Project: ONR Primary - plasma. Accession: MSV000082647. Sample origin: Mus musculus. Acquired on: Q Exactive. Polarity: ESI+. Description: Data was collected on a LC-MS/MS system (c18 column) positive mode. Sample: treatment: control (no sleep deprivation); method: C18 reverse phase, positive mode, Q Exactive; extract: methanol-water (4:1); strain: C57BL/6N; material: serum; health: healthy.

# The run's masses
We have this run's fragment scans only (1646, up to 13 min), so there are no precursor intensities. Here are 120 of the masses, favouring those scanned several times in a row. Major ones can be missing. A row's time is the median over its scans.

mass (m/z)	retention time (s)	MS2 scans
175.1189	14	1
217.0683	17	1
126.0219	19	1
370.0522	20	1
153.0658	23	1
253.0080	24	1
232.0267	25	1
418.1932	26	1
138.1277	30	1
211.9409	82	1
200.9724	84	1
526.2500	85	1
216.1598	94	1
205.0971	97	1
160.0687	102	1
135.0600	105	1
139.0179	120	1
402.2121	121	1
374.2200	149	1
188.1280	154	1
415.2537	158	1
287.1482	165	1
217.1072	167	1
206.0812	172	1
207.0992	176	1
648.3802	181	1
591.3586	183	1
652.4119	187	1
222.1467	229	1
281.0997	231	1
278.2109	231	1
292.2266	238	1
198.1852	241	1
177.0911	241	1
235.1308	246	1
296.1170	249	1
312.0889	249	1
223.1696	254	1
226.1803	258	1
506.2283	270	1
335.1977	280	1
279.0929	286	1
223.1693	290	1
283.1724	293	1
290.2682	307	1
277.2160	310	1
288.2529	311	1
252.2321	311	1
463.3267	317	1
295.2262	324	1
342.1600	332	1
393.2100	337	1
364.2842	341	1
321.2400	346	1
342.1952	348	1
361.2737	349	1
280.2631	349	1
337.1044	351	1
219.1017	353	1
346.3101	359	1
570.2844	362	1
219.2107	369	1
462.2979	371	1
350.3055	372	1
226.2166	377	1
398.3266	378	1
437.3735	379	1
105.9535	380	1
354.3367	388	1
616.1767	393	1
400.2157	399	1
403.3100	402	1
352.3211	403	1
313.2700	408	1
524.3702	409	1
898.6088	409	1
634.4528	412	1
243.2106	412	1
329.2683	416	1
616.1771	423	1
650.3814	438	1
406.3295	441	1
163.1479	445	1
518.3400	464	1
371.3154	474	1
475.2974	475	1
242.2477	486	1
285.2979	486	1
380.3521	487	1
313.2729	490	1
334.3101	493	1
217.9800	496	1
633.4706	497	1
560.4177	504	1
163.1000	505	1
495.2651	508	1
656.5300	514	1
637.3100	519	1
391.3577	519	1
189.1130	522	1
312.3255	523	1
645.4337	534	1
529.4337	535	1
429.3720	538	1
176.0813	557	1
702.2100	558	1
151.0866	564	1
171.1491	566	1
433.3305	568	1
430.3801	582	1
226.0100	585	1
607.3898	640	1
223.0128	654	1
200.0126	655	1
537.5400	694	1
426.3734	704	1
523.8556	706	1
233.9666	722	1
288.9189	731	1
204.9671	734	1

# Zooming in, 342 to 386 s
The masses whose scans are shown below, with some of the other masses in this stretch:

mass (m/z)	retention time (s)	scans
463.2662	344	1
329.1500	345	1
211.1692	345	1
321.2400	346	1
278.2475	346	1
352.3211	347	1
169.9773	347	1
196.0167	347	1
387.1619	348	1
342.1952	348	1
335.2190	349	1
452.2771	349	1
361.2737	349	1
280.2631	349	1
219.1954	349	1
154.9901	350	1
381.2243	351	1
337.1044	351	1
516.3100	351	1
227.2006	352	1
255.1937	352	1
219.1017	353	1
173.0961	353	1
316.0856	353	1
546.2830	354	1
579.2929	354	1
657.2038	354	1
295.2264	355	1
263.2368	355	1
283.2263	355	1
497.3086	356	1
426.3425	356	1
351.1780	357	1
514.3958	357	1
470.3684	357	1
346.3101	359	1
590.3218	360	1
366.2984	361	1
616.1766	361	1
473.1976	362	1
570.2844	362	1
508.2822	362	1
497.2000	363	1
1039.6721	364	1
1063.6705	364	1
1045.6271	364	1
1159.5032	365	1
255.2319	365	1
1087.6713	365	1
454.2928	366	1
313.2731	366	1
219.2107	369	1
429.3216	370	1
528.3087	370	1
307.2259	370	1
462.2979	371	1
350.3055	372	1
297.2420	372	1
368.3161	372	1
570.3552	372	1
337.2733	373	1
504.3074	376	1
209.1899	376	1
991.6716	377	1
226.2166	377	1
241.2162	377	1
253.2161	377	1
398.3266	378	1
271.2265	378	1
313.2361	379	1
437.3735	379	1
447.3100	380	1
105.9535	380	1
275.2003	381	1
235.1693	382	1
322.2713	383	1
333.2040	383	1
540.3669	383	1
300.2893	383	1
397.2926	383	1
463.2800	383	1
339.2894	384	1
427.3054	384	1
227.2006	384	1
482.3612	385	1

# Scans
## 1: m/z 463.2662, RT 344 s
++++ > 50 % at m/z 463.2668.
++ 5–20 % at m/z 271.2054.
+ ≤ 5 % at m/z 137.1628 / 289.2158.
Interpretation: Ion formula probably C22H35N6O5+. This scan alone may not settle the call. Estimated probability 0.69.
Ranked candidates for C22H31N5O5 [M+NH4]+:
  Admilparant, CCCN(C)C(=O)OCc1c(-c2ccc(OC3CCCC(C(=O)O)C3)c(C)n2)nnn1C 0.33
  something else 0.67

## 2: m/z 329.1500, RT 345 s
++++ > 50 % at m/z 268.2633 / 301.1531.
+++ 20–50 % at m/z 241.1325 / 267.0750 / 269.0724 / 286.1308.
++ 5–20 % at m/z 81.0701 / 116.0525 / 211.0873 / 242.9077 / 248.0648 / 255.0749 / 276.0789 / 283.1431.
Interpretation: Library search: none. No confident formula. Small ions: 81.0701 C6H9+.

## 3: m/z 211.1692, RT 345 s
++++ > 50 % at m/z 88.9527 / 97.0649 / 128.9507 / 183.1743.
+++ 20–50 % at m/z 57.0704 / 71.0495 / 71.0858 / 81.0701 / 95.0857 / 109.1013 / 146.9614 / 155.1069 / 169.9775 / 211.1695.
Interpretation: Ion formula probably C13H23O2+. Estimated probability 0.69.
Fragment ions:
  57.0704: C4H9+
  71.0495: C4H7O+
  71.0858: C5H11+
  81.0701: C6H9+
  95.0857: C7H11+
  97.0649: C6H9O+
  109.1013: C8H13+
  155.1069: C9H15O2+ (C4H8 lost)
  183.1743: C12H23O+ (CO lost)
  211.1695: precursor

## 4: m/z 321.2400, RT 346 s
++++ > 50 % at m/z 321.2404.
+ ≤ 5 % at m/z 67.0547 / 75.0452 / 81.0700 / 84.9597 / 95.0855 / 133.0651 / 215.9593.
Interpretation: Ion formula probably C18H34NaO3+. This scan alone may not settle the call.

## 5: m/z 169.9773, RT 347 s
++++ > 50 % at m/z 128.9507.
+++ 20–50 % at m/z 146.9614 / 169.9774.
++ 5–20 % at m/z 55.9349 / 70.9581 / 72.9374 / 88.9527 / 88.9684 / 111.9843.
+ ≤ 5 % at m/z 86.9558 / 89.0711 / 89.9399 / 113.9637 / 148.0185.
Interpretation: Reads as inorganic or metal-containing ion. Estimated probability 0.80.

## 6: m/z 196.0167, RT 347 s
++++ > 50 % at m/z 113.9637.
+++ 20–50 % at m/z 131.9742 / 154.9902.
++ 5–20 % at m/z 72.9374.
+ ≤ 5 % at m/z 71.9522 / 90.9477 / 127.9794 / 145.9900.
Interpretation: Reads as inorganic or metal-containing ion. Estimated probability 0.80.

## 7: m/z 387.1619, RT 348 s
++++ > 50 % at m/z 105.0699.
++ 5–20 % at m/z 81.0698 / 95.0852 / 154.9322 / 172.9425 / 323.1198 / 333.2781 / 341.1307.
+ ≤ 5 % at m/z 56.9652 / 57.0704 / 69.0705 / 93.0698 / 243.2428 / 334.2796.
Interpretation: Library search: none. No confident formula. Small ions: 105.0699 C8H9+, 95.0852 C7H11+, 81.0698 C6H9+.

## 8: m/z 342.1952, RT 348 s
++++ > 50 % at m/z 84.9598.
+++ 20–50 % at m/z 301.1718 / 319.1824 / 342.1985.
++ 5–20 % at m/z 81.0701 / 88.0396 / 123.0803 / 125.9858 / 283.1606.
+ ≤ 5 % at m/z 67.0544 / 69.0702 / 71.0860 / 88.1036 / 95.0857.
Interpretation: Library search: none. No confident formula. Small ions: 123.0803 C8H11O+, 88.0396 C3H6NO2+, 81.0701 C6H9+.

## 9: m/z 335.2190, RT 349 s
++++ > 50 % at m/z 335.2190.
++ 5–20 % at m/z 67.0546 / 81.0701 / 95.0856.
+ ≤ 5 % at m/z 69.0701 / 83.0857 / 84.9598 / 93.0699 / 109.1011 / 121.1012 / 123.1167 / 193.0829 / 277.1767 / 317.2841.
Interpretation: Ion C18H32NaO4+, likely [M+Na]+ of C18H32O4; structure open. Estimated probability 0.81.
Fragment ions:
  67.0546: C5H7+
  69.0701: C5H9+
  81.0701: C6H9+
  83.0857: C6H11+
  93.0699: C7H9+
  95.0856: C7H11+
  109.1011: C8H13+
  121.1012: C9H13+
  123.1167: C9H15+
  193.0829: C9H14NaO3+
  277.1767: C15H26NaO3+ (C3H6O lost)
  335.2190: precursor

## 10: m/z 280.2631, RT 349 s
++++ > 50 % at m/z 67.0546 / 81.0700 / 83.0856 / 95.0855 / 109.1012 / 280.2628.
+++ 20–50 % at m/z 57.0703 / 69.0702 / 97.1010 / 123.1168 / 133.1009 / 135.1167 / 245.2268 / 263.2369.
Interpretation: The ion is C18H34NO+. Estimated probability 1.00. Likely class: Fatty Acyls.
Fragment ions:
  57.0703: C4H9+
  67.0546: C5H7+
  69.0702: C5H9+
  81.0700: C6H9+
  83.0856: C6H11+
  95.0855: C7H11+
  97.1010: C7H13+
  109.1012: C8H13+
  123.1168: C9H15+
  133.1009: C10H13+
  135.1167: C10H15+
  245.2268: C18H29+ (H2O + NH3 lost)
  263.2369: C18H31O+ (NH3 lost)
  280.2628: precursor

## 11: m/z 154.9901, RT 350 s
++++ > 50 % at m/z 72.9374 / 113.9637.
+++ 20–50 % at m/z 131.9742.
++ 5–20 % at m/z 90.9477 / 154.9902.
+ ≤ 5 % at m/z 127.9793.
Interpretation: Reads as inorganic or metal-containing ion. Estimated probability 0.80.

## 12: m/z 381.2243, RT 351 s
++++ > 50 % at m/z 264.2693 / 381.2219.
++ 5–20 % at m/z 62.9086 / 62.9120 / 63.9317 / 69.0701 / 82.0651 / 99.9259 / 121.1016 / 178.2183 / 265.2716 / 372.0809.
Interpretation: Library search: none. No confident formula. Small ions: 121.1016 C9H13+, 82.0651 C5H8N+, 69.0701 C5H9+.

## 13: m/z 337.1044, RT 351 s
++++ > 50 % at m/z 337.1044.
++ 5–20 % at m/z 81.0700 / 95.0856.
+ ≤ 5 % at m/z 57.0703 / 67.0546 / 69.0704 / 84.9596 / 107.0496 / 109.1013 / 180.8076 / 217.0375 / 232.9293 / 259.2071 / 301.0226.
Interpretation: Ion formula probably C18H18NaO5+. Estimated probability 0.68.
Fragment ions:
  57.0703: C4H9+
  67.0546: C5H7+
  69.0704: C5H9+
  81.0700: C6H9+
  95.0856: C7H11+
  107.0496: C7H7O+
  109.1013: C8H13+
  337.1044: precursor

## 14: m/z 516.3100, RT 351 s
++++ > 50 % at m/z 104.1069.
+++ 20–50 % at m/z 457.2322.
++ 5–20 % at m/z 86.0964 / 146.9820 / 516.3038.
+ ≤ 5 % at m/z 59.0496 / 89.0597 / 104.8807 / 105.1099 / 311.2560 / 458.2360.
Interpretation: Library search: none. No confident formula. Small ions: 104.1069 C5H14NO+, 86.0964 C5H12N+.

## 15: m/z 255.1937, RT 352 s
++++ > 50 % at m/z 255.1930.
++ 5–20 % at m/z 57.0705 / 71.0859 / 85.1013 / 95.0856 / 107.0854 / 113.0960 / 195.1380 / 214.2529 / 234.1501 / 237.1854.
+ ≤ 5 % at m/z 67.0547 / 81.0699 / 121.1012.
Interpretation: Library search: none. No confident formula. Small ions: 121.1012 C9H13+, 113.0960 C7H13O+, 107.0854 C8H11+, 95.0856 C7H11+, 85.1013 C6H13+, 81.0699 C6H9+, 71.0859 C5H11+, 57.0705 C4H9+.

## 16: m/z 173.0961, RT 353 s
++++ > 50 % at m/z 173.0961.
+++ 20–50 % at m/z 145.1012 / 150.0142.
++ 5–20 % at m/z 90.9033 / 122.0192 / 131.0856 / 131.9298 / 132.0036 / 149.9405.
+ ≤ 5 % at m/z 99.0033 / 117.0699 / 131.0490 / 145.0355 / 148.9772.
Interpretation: The ion is C12H13O+.

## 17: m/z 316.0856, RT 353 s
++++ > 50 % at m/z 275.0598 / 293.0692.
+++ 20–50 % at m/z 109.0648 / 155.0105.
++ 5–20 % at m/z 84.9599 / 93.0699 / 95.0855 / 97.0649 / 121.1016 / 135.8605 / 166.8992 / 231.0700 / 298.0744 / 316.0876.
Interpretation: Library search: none. No confident formula. Mass differences fit H2O to 298.0744. Small ions: 121.1016 C9H13+, 109.0648 C7H9O+, 97.0649 C6H9O+, 95.0855 C7H11+, 93.0699 C7H9+.

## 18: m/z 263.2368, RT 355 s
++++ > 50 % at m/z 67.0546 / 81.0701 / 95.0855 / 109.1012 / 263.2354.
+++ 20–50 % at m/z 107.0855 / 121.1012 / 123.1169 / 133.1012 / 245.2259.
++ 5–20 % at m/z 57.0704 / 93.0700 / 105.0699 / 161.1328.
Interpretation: Neutral formula C18H30O ([M+H]+); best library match 2,4,6-Tri-tert-butylphenol, SMILES CC(C)(C)c1cc(C(C)(C)C)c(O)c(C(C)(C)C)c1. Compound class: Benzene and substituted derivatives.
Fragment ions:
  57.0704: C4H9+
  67.0546: C5H7+
  81.0701: C6H9+
  93.0700: C7H9+
  95.0855: C7H11+
  105.0699: C8H9+
  107.0855: C8H11+
  109.1012: C8H13+
  121.1012: C9H13+
  123.1169: C9H15+
  133.1012: C10H13+
  161.1328: C12H17+
  245.2259: C18H29+ (H2O lost)
  263.2354: precursor

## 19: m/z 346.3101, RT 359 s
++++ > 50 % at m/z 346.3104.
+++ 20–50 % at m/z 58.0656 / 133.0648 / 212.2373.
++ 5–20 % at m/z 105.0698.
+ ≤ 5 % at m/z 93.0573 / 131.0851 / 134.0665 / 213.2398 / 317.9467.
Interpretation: Ion C23H40NO+, likely [M]+ of C23H40NO; structure open. Estimated probability 0.86. Likely class: Benzene and substituted derivatives.
Ranked candidates for C23H40NO [M]+:
  CCCCCCCCCCCC[N+](C)(C)Cc1ccc(C(C)=O)cc1 (in silico) 0.20
  dodecyl-dimethyl-[(2R)-1-oxo-1-phenylpropan-2-yl]azanium, CCCCCCCCCCCC[N+](C)(C)C(C)C(=O)c1ccccc1 0.03
  something else 0.77
Fragment ions:
  58.0656: C3H8N+
  105.0698: C8H9+
  133.0648: C9H9O+
  212.2373: C14H30N+
  346.3104: precursor

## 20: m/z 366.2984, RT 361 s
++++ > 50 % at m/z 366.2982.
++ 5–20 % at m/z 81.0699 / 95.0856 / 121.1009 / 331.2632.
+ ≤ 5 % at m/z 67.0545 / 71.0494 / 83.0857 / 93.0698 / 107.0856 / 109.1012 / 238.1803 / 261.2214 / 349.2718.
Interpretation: The ion is C22H40NO3+. Estimated probability 0.99.
Fragment ions:
  67.0545: C5H7+
  71.0494: C4H7O+
  81.0699: C6H9+
  83.0857: C6H11+
  93.0698: C7H9+
  95.0856: C7H11+
  107.0856: C8H11+
  109.1012: C8H13+
  121.1009: C9H13+
  238.1803: C14H24NO2+
  261.2214: C18H29O+
  331.2632: C22H35O2+ (H2O + NH3 lost)
  366.2982: precursor

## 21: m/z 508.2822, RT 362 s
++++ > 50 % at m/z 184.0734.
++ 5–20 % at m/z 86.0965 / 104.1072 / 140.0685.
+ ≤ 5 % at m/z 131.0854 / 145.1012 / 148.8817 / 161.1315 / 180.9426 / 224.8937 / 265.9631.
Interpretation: The ion is C27H43NO6P+. This ion alone may not settle the call. Estimated probability 0.92.
Fragment ions:
  86.0965: C5H12N+
  104.1072: C5H14NO+
  184.0734: C5H15NO4P+

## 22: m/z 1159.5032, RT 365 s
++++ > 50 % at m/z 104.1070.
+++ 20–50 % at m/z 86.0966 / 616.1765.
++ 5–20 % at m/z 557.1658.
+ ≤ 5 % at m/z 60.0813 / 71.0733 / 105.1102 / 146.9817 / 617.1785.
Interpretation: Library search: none. No confident formula. Small ions: 104.1070 C5H14NO+, 86.0966 C5H12N+.

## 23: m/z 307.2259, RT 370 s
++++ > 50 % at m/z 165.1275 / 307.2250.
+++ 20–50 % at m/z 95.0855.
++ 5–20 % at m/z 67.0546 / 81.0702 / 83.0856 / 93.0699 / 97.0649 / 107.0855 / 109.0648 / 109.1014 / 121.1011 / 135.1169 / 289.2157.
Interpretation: Level 3: related to FA 18:4, with +CH2O (+30.0106 Da). That gives C19H30O3 ([M+H]+). The link is tentative.
Fragment ions:
  67.0546: C5H7+
  81.0702: C6H9+
  83.0856: C6H11+
  93.0699: C7H9+
  95.0855: C7H11+
  97.0649: C6H9O+
  107.0855: C8H11+
  109.0648: C7H9O+
  109.1014: C8H13+
  121.1011: C9H13+
  135.1169: C10H15+
  165.1275: C11H17O+
  289.2157: C19H29O2+ (H2O lost)
  307.2250: precursor

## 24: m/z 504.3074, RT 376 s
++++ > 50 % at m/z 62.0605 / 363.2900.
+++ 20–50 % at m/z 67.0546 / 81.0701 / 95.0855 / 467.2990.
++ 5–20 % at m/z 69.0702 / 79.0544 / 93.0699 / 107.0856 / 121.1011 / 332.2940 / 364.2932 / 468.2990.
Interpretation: Level 3: LPE 20:3 | C25H46NO7P | [M+H]+.
Fragment ions:
  62.0605: C2H8NO+
  67.0546: C5H7+
  69.0702: C5H9+
  79.0544: C6H7+
  81.0701: C6H9+
  93.0699: C7H9+
  95.0855: C7H11+
  107.0856: C8H11+
  121.1011: C9H13+
  332.2940: C22H38NO+
  363.2900: C23H39O3+

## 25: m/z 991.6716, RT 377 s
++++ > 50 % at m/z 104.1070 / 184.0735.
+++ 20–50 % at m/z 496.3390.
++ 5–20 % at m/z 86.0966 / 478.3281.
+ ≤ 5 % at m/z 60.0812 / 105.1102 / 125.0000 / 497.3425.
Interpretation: The ion is C48H101N2O14P2+. Estimated probability 0.98. Likely class: Glycerophospholipids.
Fragment ions:
  86.0966: C5H12N+
  104.1070: C5H14NO+
  184.0735: C5H15NO4P+
  478.3281: C24H49NO6P+
  496.3390: C24H51NO7P+

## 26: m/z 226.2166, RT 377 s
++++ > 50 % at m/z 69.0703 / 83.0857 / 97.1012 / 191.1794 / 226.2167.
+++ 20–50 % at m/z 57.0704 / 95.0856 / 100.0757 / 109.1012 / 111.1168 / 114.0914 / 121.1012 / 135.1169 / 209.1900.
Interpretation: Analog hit: FA 18:1 amide | [M+H]+ | delta -56.0626 | -C4H8. Formula C14H27NO, [M+H]+. Reads as C4H8 fewer (shorter chain).
Fragment ions:
  57.0704: C4H9+
  69.0703: C5H9+
  83.0857: C6H11+
  95.0856: C7H11+
  97.1012: C7H13+
  100.0757: C5H10NO+
  109.1012: C8H13+
  111.1168: C8H15+
  114.0914: C6H12NO+
  121.1012: C9H13+
  191.1794: C14H23+ (H2O + NH3 lost)
  209.1900: C14H25O+ (NH3 lost)
  226.2167: precursor

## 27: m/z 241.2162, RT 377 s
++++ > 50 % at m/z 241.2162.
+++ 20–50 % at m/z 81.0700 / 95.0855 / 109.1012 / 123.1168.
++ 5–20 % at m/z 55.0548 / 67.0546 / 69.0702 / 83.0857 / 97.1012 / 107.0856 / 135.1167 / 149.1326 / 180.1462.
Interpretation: The ion is C15H29O2+. Estimated probability 0.99.
Fragment ions:
  55.0548: C4H7+
  67.0546: C5H7+
  69.0702: C5H9+
  81.0700: C6H9+
  83.0857: C6H11+
  95.0855: C7H11+
  97.1012: C7H13+
  107.0856: C8H11+
  109.1012: C8H13+
  123.1168: C9H15+
  241.2162: precursor

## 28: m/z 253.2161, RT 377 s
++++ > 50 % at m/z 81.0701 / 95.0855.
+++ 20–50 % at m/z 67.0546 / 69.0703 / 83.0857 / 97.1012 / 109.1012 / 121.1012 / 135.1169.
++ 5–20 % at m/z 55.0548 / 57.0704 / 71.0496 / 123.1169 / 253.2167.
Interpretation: The ion is C16H29O2+. Estimated probability 1.00. Likely class: Fatty Acyls.
Fragment ions:
  55.0548: C4H7+
  57.0704: C4H9+
  67.0546: C5H7+
  69.0703: C5H9+
  71.0496: C4H7O+
  81.0701: C6H9+
  83.0857: C6H11+
  95.0855: C7H11+
  97.1012: C7H13+
  109.1012: C8H13+
  121.1012: C9H13+
  123.1169: C9H15+
  135.1169: C10H15+
  253.2167: precursor

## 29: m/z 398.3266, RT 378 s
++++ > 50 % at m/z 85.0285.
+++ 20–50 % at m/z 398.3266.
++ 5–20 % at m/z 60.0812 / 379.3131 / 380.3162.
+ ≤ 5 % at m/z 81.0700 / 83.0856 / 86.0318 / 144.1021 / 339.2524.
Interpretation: CAR 16:1, C23H43NO4, [M+H]+; acylcarnitine by its class-specific fragments.
Fragment ions:
  60.0812: C3H10N+
  85.0285: C4H5O2+
  380.3162: C23H42NO3+ (H2O lost)
  398.3266: precursor

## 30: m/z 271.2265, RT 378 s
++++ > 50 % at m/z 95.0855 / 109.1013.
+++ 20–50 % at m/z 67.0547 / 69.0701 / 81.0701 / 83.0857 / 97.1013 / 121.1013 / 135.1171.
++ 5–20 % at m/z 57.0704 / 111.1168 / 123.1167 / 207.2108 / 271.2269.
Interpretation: Ion C16H31O3+, likely [M+H]+ of C16H30O3; structure open. Estimated probability 0.81.
Fragment ions:
  57.0704: C4H9+
  67.0547: C5H7+
  69.0701: C5H9+
  81.0701: C6H9+
  83.0857: C6H11+
  95.0855: C7H11+
  97.1013: C7H13+
  109.1013: C8H13+
  111.1168: C8H15+
  121.1013: C9H13+
  123.1167: C9H15+
  135.1171: C10H15+
  207.2108: C15H27+ (CH2O2 + H2O lost)
  271.2269: precursor

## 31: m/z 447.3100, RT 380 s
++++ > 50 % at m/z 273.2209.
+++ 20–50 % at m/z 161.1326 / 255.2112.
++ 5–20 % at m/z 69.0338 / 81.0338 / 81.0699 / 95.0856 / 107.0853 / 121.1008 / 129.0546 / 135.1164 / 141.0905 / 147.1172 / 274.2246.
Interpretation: The ion is C27H43O5+. Estimated probability 1.00.
Fragment ions:
  69.0338: C4H5O+
  81.0338: C5H5O+
  81.0699: C6H9+
  95.0856: C7H11+
  107.0853: C8H11+
  121.1008: C9H13+
  129.0546: C6H9O3+
  135.1164: C10H15+
  141.0905: C8H13O2+
  147.1172: C11H15+
  161.1326: C12H17+
  255.2112: C19H27+
  273.2209: C19H29O+

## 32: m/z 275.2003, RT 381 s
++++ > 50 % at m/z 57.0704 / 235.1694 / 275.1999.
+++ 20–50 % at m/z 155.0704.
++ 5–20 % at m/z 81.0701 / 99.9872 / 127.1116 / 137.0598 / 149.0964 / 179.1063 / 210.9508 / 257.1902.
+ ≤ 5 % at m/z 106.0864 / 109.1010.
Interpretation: The ion is C18H27O2+. Estimated probability 0.98.
Fragment ions:
  57.0704: C4H9+
  81.0701: C6H9+
  109.1010: C8H13+
  127.1116: C8H15O+
  137.0598: C8H9O2+
  149.0964: C10H13O+
  179.1063: C11H15O2+ (C7H12 lost)
  235.1694: C15H23O2+ (C3H4 lost)
  257.1902: C18H25O+ (H2O lost)
  275.1999: precursor

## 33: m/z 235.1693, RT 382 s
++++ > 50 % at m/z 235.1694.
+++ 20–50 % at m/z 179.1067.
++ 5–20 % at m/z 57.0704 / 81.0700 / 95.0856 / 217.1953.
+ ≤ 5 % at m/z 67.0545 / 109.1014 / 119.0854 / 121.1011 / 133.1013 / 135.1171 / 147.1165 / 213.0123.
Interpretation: Ion C15H23O2+, likely [M+H]+ of C15H22O2; structure open. Estimated probability 0.98.
Ranked candidates for C15H22O2 [M+H]+:
  3,5-Ditert-butyl-4-hydroxybenzaldehyde, CC(C)(C)c1cc(C=O)cc(C(C)(C)C)c1O 0.22
  3,5-Di-tert-butylsalicylaldehyde, CC(C)(C)c1cc(C=O)c(O)c(C(C)(C)C)c1 0.13
  3,5-Di-tert-butylbenzoic acid, CC(C)(C)c1cc(C(=O)O)cc(C(C)(C)C)c1 0.04
  something else 0.61
Fragment ions:
  57.0704: C4H9+
  67.0545: C5H7+
  81.0700: C6H9+
  95.0856: C7H11+
  109.1014: C8H13+
  119.0854: C9H11+
  121.1011: C9H13+
  133.1013: C10H13+
  135.1171: C10H15+
  147.1165: C11H15+ (C4H8O2 lost)
  179.1067: C11H15O2+ (C4H8 lost)
  235.1694: precursor

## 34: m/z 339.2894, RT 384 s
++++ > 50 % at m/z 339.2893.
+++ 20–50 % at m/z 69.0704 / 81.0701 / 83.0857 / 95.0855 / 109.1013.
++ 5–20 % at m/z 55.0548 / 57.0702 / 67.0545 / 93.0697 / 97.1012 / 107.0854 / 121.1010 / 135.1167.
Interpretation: Ion C21H39O3+, likely [M+H-H2O]+ of C21H40O4; structure open. Estimated probability 0.97. Likely class: Glycerolipids.
Fragment ions:
  55.0548: C4H7+
  57.0702: C4H9+
  67.0545: C5H7+
  69.0704: C5H9+
  81.0701: C6H9+
  83.0857: C6H11+
  93.0697: C7H9+
  95.0855: C7H11+
  97.1012: C7H13+
  107.0854: C8H11+
  109.1013: C8H13+
  121.1010: C9H13+
  135.1167: C10H15+
  339.2893: precursor

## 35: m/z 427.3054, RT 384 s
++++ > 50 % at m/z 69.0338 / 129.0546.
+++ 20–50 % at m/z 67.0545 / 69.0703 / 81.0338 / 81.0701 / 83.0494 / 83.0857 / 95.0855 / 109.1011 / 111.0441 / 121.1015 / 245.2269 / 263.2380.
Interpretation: The ion is C24H43O6+. Estimated probability 0.96. Likely class: Fatty Acyls.
Ranked candidates:
  CCCCCC=CCC=CCCCCCCCC(=O)OC(CO)C1OCC(O)C1O as [M+H]+ 0.09
  CCCCCCC(O)CC=CCCCCCCCC(=O)OC(CO)C1OCC(O)C1O as [M+H-H2O]+ 0.04
  something else 0.87
Fragment ions:
  67.0545: C5H7+
  69.0338: C4H5O+
  69.0703: C5H9+
  81.0338: C5H5O+
  81.0701: C6H9+
  83.0494: C5H7O+
  83.0857: C6H11+
  95.0855: C7H11+
  109.1011: C8H13+
  111.0441: C6H7O2+
  121.1015: C9H13+
  129.0546: C6H9O3+
  245.2269: C18H29+
  263.2380: C18H31O+

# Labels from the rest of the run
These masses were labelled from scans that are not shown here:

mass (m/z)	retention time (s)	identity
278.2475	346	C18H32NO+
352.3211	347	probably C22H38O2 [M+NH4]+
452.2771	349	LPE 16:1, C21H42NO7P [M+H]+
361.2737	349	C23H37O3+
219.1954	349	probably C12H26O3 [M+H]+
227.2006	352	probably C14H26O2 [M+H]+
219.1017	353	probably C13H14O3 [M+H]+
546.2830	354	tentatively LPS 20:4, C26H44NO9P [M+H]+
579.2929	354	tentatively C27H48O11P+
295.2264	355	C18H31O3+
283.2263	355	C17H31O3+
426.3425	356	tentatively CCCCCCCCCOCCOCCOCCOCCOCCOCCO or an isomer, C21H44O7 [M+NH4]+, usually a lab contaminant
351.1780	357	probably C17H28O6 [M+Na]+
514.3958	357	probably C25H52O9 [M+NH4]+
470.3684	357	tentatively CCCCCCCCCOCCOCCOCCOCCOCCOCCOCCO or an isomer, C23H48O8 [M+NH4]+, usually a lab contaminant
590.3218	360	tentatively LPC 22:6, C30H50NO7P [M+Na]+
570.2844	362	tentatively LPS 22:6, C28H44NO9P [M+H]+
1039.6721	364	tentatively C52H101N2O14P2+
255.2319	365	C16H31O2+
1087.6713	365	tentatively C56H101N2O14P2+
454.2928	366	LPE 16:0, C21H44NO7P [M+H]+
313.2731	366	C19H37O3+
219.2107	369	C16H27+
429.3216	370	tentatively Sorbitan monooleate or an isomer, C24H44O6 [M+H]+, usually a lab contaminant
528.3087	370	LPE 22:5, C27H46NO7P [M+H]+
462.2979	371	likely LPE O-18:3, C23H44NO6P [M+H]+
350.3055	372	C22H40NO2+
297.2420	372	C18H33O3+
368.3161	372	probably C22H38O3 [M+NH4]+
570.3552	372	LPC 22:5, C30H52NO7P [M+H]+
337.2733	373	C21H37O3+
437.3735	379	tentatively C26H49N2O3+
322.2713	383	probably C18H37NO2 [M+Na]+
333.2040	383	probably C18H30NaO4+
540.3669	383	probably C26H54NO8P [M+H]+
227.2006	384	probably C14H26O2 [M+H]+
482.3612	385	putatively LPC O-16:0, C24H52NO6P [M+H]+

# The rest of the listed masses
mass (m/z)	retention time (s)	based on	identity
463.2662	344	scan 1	tentatively C22H35N6O5+
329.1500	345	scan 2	unlabelled
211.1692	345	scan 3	tentatively C13H23O2+
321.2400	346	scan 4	tentatively C18H34NaO3+
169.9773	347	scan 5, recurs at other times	probably an inorganic or metal-containing ion (perhaps background, or a peak's tail)
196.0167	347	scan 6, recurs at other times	probably an inorganic or metal-containing ion (perhaps background, or a peak's tail)
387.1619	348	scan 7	unlabelled
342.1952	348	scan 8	unlabelled
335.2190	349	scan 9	probably C18H32O4 [M+Na]+
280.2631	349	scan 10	C18H34NO+
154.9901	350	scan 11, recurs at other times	probably an inorganic or metal-containing ion (perhaps background, or a peak's tail)
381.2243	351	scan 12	unlabelled
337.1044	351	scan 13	tentatively C18H18NaO5+
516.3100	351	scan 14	unlabelled
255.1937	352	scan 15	unlabelled
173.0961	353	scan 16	probably C12H13O+
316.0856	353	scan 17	unlabelled
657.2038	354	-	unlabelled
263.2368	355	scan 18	putatively 2,4,6-Tri-tert-butylphenol, C18H30O [M+H]+, usually a lab contaminant
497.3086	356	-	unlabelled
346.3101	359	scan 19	probably C23H40NO [M]+
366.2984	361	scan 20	C22H40NO3+
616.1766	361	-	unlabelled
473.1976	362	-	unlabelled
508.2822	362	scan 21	probably C27H43NO6P+
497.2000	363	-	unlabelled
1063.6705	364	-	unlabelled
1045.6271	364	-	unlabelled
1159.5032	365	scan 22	unlabelled
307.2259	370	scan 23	probably C19H30O3 [M+H]+
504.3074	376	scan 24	LPE 20:3, C25H46NO7P [M+H]+
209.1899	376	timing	probably [M+H-NH3]+ of the molecule that gives 226.2166 (C14H27NO)
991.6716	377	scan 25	C48H101N2O14P2+
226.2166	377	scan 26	probably C14H27NO [M+H]+
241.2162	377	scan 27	C15H29O2+
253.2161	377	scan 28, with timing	probably [M+H-H2O]+ of the molecule that gives 271.2265 (C16H30O3)
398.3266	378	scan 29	CAR 16:1, C23H43NO4 [M+H]+
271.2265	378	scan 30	probably C16H30O3 [M+H]+
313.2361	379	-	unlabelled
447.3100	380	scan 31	C27H43O5+
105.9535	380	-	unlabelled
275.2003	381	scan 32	C18H27O2+
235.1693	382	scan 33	probably C15H22O2 [M+H]+
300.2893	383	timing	probably [M+H]+ of the molecule that gives 322.2713 (C18H37NO2)
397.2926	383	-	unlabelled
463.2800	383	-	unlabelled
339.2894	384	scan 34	probably C21H40O4 [M+H-H2O]+
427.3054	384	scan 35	C24H43O6+

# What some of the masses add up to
- At 377 s, 2 masses probably come from one molecule, C14H27NO: 226.2166 [M+H]+ and 209.1899 [M+H-NH3]+.
- At 378 s, 2 masses probably come from one molecule, C16H30O3: 271.2265 [M+H]+ and 253.2161 [M+H-H2O]+.
- At 383 s, 2 masses probably come from one molecule, C18H37NO2: 322.2713 [M+Na]+ and 300.2893 [M+H]+.